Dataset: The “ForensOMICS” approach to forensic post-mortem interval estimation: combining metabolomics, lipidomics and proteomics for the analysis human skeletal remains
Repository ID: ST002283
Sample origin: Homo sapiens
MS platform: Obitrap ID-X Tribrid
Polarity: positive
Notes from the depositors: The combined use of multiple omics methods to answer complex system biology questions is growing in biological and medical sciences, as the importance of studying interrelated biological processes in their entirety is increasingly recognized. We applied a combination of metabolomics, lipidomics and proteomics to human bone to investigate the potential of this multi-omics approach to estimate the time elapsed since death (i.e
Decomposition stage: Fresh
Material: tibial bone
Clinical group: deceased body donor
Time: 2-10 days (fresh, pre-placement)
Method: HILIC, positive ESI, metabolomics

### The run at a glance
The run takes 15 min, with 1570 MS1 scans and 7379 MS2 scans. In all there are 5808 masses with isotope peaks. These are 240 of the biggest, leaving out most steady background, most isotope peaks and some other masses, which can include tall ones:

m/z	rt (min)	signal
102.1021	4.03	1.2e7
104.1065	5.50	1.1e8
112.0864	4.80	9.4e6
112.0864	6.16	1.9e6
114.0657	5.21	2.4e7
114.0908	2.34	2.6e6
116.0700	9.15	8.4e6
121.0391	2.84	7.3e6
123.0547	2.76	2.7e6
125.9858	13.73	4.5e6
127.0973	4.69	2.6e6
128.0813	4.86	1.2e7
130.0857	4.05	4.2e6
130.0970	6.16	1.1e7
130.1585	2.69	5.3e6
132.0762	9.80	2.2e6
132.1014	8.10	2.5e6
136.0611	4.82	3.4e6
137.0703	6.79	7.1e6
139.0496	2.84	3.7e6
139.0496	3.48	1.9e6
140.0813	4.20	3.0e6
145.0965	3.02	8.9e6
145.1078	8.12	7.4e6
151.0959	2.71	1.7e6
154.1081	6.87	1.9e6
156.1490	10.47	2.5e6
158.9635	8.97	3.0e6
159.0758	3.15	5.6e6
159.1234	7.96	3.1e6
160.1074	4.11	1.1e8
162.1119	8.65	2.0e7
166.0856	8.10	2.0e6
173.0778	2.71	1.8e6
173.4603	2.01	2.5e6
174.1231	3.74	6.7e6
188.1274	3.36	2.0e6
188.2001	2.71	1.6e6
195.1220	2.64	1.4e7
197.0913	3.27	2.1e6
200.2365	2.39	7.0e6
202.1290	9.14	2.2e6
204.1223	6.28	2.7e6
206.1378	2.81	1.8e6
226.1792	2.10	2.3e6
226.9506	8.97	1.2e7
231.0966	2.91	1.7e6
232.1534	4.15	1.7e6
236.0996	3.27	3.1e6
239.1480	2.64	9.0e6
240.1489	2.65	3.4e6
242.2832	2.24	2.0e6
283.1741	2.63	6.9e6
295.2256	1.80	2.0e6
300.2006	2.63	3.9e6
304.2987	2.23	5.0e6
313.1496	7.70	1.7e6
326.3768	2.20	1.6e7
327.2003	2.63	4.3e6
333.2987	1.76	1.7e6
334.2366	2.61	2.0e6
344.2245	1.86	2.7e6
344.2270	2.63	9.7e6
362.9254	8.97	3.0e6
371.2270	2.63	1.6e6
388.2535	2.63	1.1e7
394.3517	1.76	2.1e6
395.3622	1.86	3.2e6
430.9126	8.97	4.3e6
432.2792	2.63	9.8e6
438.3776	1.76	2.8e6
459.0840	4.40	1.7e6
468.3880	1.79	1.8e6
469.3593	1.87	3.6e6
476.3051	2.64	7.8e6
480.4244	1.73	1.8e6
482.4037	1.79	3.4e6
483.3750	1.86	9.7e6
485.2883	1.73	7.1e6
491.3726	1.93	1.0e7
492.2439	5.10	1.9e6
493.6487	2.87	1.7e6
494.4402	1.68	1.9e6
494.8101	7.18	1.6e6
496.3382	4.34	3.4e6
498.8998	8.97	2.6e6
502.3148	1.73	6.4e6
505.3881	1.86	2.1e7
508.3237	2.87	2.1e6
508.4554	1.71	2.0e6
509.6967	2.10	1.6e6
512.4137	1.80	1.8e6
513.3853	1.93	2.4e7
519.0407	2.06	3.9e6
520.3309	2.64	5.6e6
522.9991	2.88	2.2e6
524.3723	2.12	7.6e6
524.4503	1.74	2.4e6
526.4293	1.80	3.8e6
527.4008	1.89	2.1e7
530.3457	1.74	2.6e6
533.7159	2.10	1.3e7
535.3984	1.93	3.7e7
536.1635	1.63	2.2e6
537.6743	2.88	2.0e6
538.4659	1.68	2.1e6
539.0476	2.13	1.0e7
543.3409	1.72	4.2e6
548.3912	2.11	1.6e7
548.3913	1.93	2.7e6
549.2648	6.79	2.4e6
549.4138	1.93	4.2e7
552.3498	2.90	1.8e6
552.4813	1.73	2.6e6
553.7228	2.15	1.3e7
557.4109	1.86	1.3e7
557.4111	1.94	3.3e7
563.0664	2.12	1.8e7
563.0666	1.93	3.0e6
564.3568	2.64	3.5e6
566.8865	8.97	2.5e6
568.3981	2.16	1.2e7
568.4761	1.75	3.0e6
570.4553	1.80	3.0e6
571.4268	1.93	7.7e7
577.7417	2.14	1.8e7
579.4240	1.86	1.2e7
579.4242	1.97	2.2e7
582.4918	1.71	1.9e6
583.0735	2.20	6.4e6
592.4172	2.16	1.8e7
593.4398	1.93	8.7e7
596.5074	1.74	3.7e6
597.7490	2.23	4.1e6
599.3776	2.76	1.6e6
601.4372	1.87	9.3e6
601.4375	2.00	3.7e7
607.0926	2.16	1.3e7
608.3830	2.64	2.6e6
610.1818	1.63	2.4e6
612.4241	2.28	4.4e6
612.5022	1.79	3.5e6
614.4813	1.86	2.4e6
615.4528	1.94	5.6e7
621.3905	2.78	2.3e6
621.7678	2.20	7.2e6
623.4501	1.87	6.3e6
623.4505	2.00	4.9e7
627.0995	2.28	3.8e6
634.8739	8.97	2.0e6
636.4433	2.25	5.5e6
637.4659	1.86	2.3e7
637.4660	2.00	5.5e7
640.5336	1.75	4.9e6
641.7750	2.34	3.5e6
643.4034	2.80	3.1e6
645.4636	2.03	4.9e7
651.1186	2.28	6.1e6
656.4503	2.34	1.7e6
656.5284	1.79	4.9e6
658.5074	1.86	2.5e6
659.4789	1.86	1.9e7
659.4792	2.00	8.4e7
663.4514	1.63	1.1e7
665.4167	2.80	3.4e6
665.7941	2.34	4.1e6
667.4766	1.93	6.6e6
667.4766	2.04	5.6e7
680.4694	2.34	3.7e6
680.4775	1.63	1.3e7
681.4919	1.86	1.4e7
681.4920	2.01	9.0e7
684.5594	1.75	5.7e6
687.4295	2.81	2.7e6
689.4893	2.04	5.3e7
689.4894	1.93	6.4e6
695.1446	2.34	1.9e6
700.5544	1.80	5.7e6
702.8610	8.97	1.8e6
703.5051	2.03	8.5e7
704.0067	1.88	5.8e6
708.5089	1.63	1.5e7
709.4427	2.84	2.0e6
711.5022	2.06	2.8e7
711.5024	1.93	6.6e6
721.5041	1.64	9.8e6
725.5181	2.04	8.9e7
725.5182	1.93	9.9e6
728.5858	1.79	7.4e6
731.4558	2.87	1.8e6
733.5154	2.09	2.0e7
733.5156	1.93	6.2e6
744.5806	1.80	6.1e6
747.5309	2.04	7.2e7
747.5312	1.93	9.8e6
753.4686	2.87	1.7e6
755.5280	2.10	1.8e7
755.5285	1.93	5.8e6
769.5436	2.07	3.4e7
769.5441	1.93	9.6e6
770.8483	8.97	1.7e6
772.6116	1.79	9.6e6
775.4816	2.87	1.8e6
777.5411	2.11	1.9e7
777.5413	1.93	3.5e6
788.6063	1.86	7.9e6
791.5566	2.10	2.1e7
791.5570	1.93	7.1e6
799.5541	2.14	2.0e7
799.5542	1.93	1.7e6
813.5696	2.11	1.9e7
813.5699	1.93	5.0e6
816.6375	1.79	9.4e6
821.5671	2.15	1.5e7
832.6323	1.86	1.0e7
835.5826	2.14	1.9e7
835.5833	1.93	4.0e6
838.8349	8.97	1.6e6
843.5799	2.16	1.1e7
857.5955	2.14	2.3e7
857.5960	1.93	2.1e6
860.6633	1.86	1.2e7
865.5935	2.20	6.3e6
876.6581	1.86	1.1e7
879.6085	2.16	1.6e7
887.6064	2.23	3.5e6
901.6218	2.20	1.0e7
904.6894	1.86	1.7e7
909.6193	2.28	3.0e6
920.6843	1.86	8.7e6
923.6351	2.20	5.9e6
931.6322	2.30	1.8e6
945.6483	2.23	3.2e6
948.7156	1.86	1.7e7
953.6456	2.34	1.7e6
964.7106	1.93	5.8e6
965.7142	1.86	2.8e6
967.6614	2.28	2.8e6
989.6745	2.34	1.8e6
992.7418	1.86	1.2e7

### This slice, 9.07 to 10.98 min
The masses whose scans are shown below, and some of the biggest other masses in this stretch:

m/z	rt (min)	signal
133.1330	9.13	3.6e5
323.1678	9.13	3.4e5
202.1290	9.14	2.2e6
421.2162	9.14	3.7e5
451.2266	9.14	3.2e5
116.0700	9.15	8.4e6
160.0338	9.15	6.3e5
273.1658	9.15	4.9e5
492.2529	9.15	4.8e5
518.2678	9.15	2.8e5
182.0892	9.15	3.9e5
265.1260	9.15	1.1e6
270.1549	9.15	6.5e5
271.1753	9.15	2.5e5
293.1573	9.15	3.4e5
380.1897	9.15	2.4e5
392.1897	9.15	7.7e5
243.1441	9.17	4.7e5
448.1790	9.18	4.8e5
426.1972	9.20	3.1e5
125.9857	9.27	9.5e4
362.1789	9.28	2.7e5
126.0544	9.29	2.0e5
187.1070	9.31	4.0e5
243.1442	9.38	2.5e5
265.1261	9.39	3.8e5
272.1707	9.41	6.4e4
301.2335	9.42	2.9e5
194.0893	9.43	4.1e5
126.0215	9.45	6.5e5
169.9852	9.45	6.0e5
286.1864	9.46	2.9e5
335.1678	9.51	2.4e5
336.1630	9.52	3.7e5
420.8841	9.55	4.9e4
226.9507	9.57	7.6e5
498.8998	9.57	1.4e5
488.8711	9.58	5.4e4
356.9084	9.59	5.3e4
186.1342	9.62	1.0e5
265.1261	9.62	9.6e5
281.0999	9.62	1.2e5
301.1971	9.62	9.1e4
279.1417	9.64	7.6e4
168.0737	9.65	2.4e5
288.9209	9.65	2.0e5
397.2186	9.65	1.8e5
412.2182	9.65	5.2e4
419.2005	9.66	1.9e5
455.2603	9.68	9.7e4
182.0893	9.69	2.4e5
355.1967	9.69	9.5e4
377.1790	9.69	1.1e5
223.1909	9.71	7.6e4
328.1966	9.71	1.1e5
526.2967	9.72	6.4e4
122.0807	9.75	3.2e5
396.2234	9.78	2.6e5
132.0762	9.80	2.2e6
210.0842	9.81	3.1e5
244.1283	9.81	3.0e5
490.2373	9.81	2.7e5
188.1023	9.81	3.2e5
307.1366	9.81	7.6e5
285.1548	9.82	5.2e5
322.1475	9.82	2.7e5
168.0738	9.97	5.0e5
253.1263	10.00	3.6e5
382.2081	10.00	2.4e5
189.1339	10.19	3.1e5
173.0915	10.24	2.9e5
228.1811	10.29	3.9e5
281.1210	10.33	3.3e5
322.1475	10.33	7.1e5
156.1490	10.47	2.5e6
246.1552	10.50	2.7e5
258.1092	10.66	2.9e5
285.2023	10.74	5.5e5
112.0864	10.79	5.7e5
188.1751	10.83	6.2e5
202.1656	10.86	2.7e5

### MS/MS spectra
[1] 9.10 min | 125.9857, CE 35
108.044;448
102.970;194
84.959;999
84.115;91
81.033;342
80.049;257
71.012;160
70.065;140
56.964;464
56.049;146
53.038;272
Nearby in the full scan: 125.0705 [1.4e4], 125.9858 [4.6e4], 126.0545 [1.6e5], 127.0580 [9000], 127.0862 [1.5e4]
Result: Unknown. The spectrum may be mixed.

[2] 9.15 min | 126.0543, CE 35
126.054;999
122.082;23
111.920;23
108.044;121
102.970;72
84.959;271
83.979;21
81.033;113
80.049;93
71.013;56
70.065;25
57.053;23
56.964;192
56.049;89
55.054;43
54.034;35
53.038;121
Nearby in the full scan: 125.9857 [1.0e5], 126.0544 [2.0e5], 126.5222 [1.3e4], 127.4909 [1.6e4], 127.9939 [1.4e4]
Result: Ion C6H8NO2+, likely [M+H]+ of C6H7NO2; structure open.
Possible structures for C6H7NO2 [M+H]+ (probability): 7-methyl-4H-1,4-oxazepin-5-one, CC1=CC(=O)NC=CO1, p=0.09 | 2-methyl-4H-1,4-oxazepin-5-one, CC1=CNC(=O)C=CO1, p=0.06 | Cc1occc(=O)c1N (in silico), p=0.04 | 2-methyl-1,4-oxazepin-6-ol, CC1=CN=CC(O)=CO1, p=0.03 | Cc1c(N)occc1=O (in silico), p=0.03 | something else, p=0.75
Peak formulas, by exact mass: 53.038 C4H5+ | 54.034 C3H4N+ | 55.054 C4H7+ | 56.049 C3H6N+ | 70.065 C4H8N+ | 71.013 C3H3O2+ | 80.049 C5H6N+ | 81.033 C5H5O+ | 108.044 C6H6NO+ | 126.054 C6H8NO2+ (precursor)

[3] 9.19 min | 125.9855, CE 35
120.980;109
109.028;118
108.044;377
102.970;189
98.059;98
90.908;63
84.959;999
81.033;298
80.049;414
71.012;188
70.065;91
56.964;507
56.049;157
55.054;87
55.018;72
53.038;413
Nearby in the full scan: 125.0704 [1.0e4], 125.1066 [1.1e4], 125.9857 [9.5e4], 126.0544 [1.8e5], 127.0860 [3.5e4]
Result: Not annotated. The spectrum may be mixed.

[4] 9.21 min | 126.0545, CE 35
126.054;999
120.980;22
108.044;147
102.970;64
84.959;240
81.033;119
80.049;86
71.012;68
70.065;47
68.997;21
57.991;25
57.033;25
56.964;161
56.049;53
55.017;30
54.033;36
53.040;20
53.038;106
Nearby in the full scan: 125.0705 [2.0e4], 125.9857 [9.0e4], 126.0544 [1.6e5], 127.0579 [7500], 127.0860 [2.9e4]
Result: The ion is C6H8NO2+. May be an in-source fragment.
Peak formulas, by exact mass: 53.038 C4H5+ | 54.033 C3H4N+ | 55.017 C3H3O+ | 56.049 C3H6N+ | 57.033 C3H5O+ | 68.997 C3HO2+ | 70.065 C4H8N+ | 71.012 C3H3O2+ | 80.049 C5H6N+ | 81.033 C5H5O+ | 108.044 C6H6NO+ | 126.054 C6H8NO2+ (precursor)

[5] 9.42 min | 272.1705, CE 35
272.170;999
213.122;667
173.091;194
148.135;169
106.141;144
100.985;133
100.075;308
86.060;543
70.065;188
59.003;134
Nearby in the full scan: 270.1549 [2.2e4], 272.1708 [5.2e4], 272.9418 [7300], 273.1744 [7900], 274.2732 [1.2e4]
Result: Ion C11H22N5O3+, likely [M+H]+ of C11H21N5O3; structure open.
Peak formulas, by exact mass: 70.065 C4H8N+ | 86.060 C4H8NO+ | 100.075 C5H10NO+ | 173.091 C7H13N2O3+ | 213.122 C10H17N2O3+ | 272.170 C11H22N5O3+ (precursor)

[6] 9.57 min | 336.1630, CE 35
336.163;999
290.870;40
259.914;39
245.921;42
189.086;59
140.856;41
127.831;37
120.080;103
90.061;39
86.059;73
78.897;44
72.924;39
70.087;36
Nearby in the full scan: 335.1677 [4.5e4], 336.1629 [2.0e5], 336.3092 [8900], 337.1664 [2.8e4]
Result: The ion is C13H23N5NaO4+. Another ion of the same compound would help confirm this.

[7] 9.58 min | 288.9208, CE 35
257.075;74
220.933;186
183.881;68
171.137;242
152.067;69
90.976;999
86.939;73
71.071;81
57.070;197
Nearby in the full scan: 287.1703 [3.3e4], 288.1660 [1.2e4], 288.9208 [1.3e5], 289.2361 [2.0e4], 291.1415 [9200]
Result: Unknown.

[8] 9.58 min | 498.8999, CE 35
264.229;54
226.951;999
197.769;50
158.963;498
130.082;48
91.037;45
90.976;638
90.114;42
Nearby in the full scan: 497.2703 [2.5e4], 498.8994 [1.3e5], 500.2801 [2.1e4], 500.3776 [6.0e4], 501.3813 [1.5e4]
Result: Reads as salt cluster ion.

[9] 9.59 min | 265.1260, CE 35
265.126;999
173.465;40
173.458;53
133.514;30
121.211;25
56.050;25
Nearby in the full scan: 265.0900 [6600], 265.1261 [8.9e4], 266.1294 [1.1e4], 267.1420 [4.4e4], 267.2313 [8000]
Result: Tentative composition C10H18N4NaO3+. This scan alone may not settle the call.

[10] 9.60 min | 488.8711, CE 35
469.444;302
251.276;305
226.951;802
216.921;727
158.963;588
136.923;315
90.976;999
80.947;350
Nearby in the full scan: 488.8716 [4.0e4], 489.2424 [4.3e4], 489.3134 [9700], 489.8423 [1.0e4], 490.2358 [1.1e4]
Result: Reads as inorganic or metal-containing ion. The spectrum may be mixed.

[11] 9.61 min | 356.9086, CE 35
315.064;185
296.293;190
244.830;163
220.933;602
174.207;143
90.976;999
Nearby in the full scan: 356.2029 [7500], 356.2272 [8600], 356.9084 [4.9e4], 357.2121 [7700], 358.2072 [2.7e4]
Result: Reads as inorganic or metal-containing ion.

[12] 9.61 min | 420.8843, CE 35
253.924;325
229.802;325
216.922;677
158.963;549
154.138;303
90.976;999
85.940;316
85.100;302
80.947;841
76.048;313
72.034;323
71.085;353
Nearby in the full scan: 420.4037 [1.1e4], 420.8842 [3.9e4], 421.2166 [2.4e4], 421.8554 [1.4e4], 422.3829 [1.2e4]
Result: Reads as inorganic or metal-containing ion. The spectrum may be mixed.

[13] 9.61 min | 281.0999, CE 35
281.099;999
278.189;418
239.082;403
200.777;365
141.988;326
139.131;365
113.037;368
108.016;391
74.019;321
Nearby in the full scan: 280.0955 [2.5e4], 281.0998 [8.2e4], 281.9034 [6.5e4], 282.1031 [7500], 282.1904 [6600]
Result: Tentative composition C10H18KN4O3+. Another ion of the same compound would help confirm this. Some main peaks are unassigned, so the spectrum may be mixed.

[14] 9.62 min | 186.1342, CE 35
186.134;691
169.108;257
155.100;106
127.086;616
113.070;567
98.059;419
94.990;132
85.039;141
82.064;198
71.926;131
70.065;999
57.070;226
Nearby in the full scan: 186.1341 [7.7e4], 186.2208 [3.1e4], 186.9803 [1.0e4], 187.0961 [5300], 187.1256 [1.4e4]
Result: Ion C7H16N5O+, likely [M+H]+ of C7H15N5O; structure open.
Possible structures for C7H15N5O [M+H]+ (probability): NC(N)=NCCCC1NCNC1=O (in silico), p=0.07 | C=NC(=O)C(N)CCCN=C(N)N (in silico), p=0.06 | something else, p=0.87
Peak formulas, by exact mass: 57.070 C4H9+ | 70.065 C4H8N+ | 82.064 C5H8N+ | 85.039 C3H5N2O+ | 98.059 C5H8NO+ | 113.070 C5H9N2O+ | 127.086 C6H11N2O+ | 169.108 C7H13N4O+ | 186.134 C7H16N5O+ (precursor)

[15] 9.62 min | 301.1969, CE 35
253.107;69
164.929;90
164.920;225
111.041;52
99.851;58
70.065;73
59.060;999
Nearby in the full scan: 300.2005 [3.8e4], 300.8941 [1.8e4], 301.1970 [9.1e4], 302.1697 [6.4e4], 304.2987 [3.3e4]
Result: Unknown.

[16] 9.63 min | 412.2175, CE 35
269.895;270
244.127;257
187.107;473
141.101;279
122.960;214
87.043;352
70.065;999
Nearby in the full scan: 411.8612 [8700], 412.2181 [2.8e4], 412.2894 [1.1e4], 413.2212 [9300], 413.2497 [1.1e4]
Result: Ion C18H30N5O6+, likely [M+H]+ of C18H29N5O6; structure open.
Possible structures for C18H29N5O6 [M+H]+ (probability): CC(NC(=O)C1CCCN1C(=O)CNC(=O)C(C)NC(=O)C1CCCN1)C(=O)O (in silico), p=0.14 | something else, p=0.86
Peak formulas, by exact mass: 70.065 C4H8N+ | 87.043 C4H7O2+ | 141.101 C7H13N2O+ | 187.107 C8H15N2O3+ | 244.127 C10H18N3O4+

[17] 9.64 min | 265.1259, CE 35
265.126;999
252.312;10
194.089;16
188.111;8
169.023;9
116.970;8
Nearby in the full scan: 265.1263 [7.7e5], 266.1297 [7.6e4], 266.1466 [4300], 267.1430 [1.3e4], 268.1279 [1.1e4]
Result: Tentative composition C10H18N4NaO3+. This scan alone may not settle the call.

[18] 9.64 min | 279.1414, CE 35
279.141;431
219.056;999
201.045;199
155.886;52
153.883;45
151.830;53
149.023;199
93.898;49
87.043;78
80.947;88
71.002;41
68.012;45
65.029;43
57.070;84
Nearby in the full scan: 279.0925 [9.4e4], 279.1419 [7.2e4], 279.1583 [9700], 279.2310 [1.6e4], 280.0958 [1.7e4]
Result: Unassigned. The spectrum may be mixed.

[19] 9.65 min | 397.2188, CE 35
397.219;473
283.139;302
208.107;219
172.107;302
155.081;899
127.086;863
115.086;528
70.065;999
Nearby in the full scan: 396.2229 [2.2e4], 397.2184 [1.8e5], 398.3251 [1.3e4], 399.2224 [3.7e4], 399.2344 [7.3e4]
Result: Ion C17H29N6O5+, likely [M+H]+ of C17H28N6O5; structure open.
Possible structures for C17H28N6O5 [M+H]+ (probability): NCC(=O)N1CCCC1C(=O)NC(CCC(N)=O)C(=O)N1CCCC1C(N)=O (in silico), p=0.16 | CC(NC(=O)C1CCCN1C(=O)CN)C(=O)NCC(=O)N1CCCC1C(N)=O, p=0.09 | something else, p=0.75
Peak formulas, by exact mass: 70.065 C4H8N+ | 115.086 C5H11N2O+ | 127.086 C6H11N2O+ | 155.081 C7H11N2O2+ | 172.107 C7H14N3O2+ | 208.107 C10H14N3O2+ | 283.139 C12H19N4O4+ | 397.219 C17H29N6O5+ (precursor)

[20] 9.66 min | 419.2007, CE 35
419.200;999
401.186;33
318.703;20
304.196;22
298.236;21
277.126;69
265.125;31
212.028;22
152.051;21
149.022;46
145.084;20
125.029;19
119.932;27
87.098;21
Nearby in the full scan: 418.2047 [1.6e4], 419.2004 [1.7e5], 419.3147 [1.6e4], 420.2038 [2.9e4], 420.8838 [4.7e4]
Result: Elutes with scan 19, and the two masses fit one molecule, C17H28N6O5, as [M+H]+ there and [M+Na]+ here. So this ion is probably C17H28N6NaO5+.
Peak formulas, by exact mass: 149.022 C8H5O3+ | 265.125 C10H18N4NaO3+ | 277.126 C11H18N4NaO3+ | 304.196 C12H26N5O4+ | 419.200 C17H28N6NaO5+ (precursor)

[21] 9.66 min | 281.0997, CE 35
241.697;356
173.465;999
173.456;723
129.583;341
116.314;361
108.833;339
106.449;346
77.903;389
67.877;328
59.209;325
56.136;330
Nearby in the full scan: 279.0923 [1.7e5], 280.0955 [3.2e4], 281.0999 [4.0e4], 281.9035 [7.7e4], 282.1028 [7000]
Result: The ion is C10H18KN4O3+. Another ion of the same compound would help confirm this. Some main peaks are unassigned, so the spectrum may be mixed.

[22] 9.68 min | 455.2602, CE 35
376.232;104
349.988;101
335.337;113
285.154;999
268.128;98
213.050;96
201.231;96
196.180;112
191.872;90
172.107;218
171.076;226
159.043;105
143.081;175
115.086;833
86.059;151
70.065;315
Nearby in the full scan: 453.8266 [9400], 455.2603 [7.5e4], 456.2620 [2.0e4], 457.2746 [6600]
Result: Tentative composition C20H35N6O6+.
Peak formulas, by exact mass: 70.065 C4H8N+ | 86.059 C4H8NO+ | 115.086 C5H11N2O+ | 143.081 C6H11N2O2+ | 159.043 C10H7O2+ | 171.076 C7H11N2O3+ | 172.107 C7H14N3O2+ | 196.180 C11H22N3+ | 201.231 C12H29N2+ | 268.128 C12H18N3O4+ | 285.154 C12H21N4O4+ | 376.232 C19H30N5O3+

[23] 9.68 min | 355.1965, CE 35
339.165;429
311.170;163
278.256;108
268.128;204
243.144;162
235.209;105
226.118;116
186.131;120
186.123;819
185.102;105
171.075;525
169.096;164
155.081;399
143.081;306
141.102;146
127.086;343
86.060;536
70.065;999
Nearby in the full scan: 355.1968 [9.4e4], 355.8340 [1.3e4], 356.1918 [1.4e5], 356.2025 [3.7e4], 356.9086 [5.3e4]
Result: Ion C16H27N4O5+, likely [M+H]+ of C16H26N4O5; structure open. This scan alone may not settle the call.
Possible structures for C16H26N4O5 [M+H]+ (probability): O=C(NCC(=O)N1CCCC1C(=O)N1CCOCC1)C1CC(O)CN1 (in silico), p=0.10 | something else, p=0.90
Peak formulas, by exact mass: 70.065 C4H8N+ | 86.060 C4H8NO+ | 127.086 C6H11N2O+ | 141.102 C7H13N2O+ | 143.081 C6H11N2O2+ | 155.081 C7H11N2O2+ | 169.096 C8H13N2O2+ | 171.075 C7H11N2O3+ | 185.102 C7H13N4O2+ | 186.123 C8H16N3O2+ | 226.118 C10H16N3O3+ | 243.144 C10H19N4O3+ | 268.128 C12H18N3O4+ | 311.170 C14H23N4O4+ | 339.165 C15H23N4O5+

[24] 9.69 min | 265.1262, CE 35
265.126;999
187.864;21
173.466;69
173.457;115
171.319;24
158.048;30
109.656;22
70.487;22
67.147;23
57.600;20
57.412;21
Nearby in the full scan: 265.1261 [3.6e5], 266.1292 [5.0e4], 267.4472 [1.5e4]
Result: Tentative composition C10H18N4NaO3+. This scan alone may not settle the call.

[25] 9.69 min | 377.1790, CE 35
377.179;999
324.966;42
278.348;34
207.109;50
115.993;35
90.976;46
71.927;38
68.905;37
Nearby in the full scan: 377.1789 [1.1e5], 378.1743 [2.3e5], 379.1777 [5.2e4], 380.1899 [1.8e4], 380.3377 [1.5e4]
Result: Comes out with scan 23, and the two masses fit one molecule, C16H26N4O5, as [M+H]+ there and [M+Na]+ here. That would make the ion C16H26N4NaO5+.

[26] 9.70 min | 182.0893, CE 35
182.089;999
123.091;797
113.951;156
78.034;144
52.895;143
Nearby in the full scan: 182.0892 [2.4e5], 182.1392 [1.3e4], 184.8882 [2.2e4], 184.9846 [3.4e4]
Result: Tentative composition C6H13N3NaO2+. Another ion of the same compound would help confirm this.

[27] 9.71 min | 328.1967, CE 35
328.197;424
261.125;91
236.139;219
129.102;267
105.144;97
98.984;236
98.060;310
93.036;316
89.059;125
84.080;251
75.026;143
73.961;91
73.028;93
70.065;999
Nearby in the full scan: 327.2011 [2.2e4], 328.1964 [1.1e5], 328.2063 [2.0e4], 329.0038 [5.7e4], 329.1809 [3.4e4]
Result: Ion C14H26N5O4+, likely [M+H]+ of C14H25N5O4; structure open.
Possible structures for C14H25N5O4 [M+H]+ (probability): NCCCCC(NC(=O)C1CCCN1C=O)C(=O)NCC(N)=O (in silico), p=0.22 | something else, p=0.78
Peak formulas, by exact mass: 70.065 C4H8N+ | 73.028 C3H5O2+ | 84.080 C5H10N+ | 98.060 C5H8NO+ | 129.102 C6H13N2O+ | 236.139 C12H18N3O2+ | 328.197 C14H26N5O4+ (precursor)

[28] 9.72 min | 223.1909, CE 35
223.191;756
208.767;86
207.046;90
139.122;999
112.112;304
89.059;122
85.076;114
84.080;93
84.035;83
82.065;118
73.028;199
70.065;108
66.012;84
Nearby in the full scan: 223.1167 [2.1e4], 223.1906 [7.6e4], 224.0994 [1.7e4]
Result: Ion C12H23N4+, likely [M+H]+ of C12H22N4; structure open.
Possible structures for C12H22N4 [M+H]+ (probability): CC(C)(C#N)NCCCCNC(C)(C)C#N, p=0.36 | CC1CN(CCCCC2(C)CN=CN2)C=N1, p=0.06 | CN1C=CN(CCCCN2C=CN(C)C2)C1, p=0.04 | something else, p=0.54
Peak formulas, by exact mass: 70.065 C4H8N+ | 82.065 C5H8N+ | 84.080 C5H10N+ | 85.076 C4H9N2+ | 112.112 C7H14N+ | 139.122 C8H15N2+ | 223.191 C12H23N4+ (precursor)

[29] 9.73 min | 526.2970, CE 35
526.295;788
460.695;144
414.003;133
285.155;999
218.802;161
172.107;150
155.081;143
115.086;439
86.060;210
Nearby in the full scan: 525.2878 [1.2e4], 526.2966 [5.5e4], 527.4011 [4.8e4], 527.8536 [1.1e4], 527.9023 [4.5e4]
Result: Unassigned.

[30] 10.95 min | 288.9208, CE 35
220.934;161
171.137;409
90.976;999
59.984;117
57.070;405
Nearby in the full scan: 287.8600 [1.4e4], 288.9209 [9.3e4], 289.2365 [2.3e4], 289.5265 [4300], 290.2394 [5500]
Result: Unknown.

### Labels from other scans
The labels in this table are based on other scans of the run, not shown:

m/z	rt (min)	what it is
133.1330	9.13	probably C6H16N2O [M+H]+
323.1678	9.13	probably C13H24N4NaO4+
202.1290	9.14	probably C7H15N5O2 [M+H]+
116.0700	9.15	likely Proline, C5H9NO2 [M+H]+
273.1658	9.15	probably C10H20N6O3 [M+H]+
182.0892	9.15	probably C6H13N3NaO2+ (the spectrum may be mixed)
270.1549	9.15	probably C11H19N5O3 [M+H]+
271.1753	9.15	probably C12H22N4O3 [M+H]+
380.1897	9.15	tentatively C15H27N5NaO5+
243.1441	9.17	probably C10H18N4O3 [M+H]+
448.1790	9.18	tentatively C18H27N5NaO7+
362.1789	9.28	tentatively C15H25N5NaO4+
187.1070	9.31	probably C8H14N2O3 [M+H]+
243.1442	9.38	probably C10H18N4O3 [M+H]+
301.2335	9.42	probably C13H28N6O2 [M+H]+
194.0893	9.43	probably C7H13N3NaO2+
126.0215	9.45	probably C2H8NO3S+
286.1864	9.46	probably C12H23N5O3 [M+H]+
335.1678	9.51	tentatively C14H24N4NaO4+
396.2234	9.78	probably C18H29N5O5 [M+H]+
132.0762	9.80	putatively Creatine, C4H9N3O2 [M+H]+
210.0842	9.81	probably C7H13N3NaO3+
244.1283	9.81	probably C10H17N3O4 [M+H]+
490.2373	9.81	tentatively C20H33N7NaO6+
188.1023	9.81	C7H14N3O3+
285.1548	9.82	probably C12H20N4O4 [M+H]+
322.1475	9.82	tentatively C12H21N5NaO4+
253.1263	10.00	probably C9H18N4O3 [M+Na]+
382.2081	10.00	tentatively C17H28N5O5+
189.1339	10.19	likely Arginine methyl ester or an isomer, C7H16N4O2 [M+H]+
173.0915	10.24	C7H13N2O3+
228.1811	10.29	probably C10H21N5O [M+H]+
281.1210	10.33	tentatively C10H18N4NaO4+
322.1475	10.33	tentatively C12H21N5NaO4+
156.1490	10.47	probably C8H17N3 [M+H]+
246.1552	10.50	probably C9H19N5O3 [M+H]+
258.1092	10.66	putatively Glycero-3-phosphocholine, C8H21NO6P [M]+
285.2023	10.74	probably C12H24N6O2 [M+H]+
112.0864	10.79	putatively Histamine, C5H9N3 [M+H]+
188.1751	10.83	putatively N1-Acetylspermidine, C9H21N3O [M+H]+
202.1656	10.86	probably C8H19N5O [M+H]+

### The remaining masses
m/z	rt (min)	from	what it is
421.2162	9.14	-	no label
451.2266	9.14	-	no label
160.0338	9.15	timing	probably [M+2Na-H]+ of the molecule that gives 116.0700 (likely Proline)
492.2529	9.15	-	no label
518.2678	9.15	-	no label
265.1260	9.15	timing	probably [M+Na]+ of the molecule that gives 243.1441 (C10H18N4O3)
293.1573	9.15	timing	probably [M+Na]+ of the molecule that gives 271.1753 (C12H22N4O3)
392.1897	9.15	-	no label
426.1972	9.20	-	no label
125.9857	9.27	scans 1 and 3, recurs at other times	no label (perhaps background, or a peak's tail)
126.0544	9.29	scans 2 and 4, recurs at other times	probably C6H7NO2 [M+H]+ (perhaps background, or a peak's tail)
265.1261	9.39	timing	probably [M+Na]+ of the molecule that gives 243.1442 (C10H18N4O3)
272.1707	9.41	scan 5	probably C11H21N5O3 [M+H]+
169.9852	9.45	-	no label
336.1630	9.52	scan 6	probably C13H23N5NaO4+
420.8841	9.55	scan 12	probably an inorganic or metal-containing ion
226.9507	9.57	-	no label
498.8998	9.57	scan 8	probably a salt cluster ion
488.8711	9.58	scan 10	probably an inorganic or metal-containing ion
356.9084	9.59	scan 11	probably an inorganic or metal-containing ion
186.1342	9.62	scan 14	probably C7H15N5O [M+H]+
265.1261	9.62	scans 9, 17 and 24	tentatively C10H18N4NaO3+
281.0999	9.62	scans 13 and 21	tentatively C10H18KN4O3+ (the spectrum may be mixed)
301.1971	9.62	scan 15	no label
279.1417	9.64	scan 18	no label
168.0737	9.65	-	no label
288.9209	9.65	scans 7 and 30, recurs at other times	no label (perhaps background, or a peak's tail)
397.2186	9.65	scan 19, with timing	probably [M+H]+ of the molecule that gives 419.2005 (C17H28N6O5)
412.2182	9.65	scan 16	probably C18H29N5O6 [M+H]+
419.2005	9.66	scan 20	probably C17H28N6O5 [M+Na]+
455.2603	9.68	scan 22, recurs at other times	tentatively C20H35N6O6+ (perhaps background, or a peak's tail)
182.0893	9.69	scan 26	tentatively C6H13N3NaO2+
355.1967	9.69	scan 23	probably C16H26N4O5 [M+H]+
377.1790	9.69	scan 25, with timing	probably [M+Na]+ of the molecule that gives 355.1967 (C16H26N4O5)
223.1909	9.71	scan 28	probably C12H22N4 [M+H]+
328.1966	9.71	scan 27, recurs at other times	probably C14H25N5O4 [M+H]+ (perhaps background, or a peak's tail)
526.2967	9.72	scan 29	no label
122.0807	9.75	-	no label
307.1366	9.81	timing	probably [M+Na]+ of the molecule that gives 285.1548 (C12H20N4O4)
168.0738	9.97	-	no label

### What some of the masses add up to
- At 9.15 min, 2 masses probably come from one molecule, likely Proline (C5H9NO2): 116.0700 [M+H]+ and 160.0338 [M+2Na-H]+.
- At 9.15 min, 2 masses probably come from one molecule, C12H22N4O3: 271.1753 [M+H]+ and 293.1573 [M+Na]+.
- At 9.17 min, 2 masses probably come from one molecule, C10H18N4O3: 243.1441 [M+H]+ and 265.1260 [M+Na]+.
- At 9.38 min, 2 masses probably come from one molecule, C10H18N4O3: 243.1442 [M+H]+ and 265.1261 [M+Na]+.
- At 9.66 min, 2 masses probably come from one molecule, C17H28N6O5: 419.2005 [M+Na]+ and 397.2186 [M+H]+.
- At 9.69 min, 2 masses probably come from one molecule, C16H26N4O5: 355.1967 [M+H]+ and 377.1790 [M+Na]+.
- At 9.82 min, 2 masses probably come from one molecule, C12H20N4O4: 285.1548 [M+H]+ and 307.1366 [M+Na]+.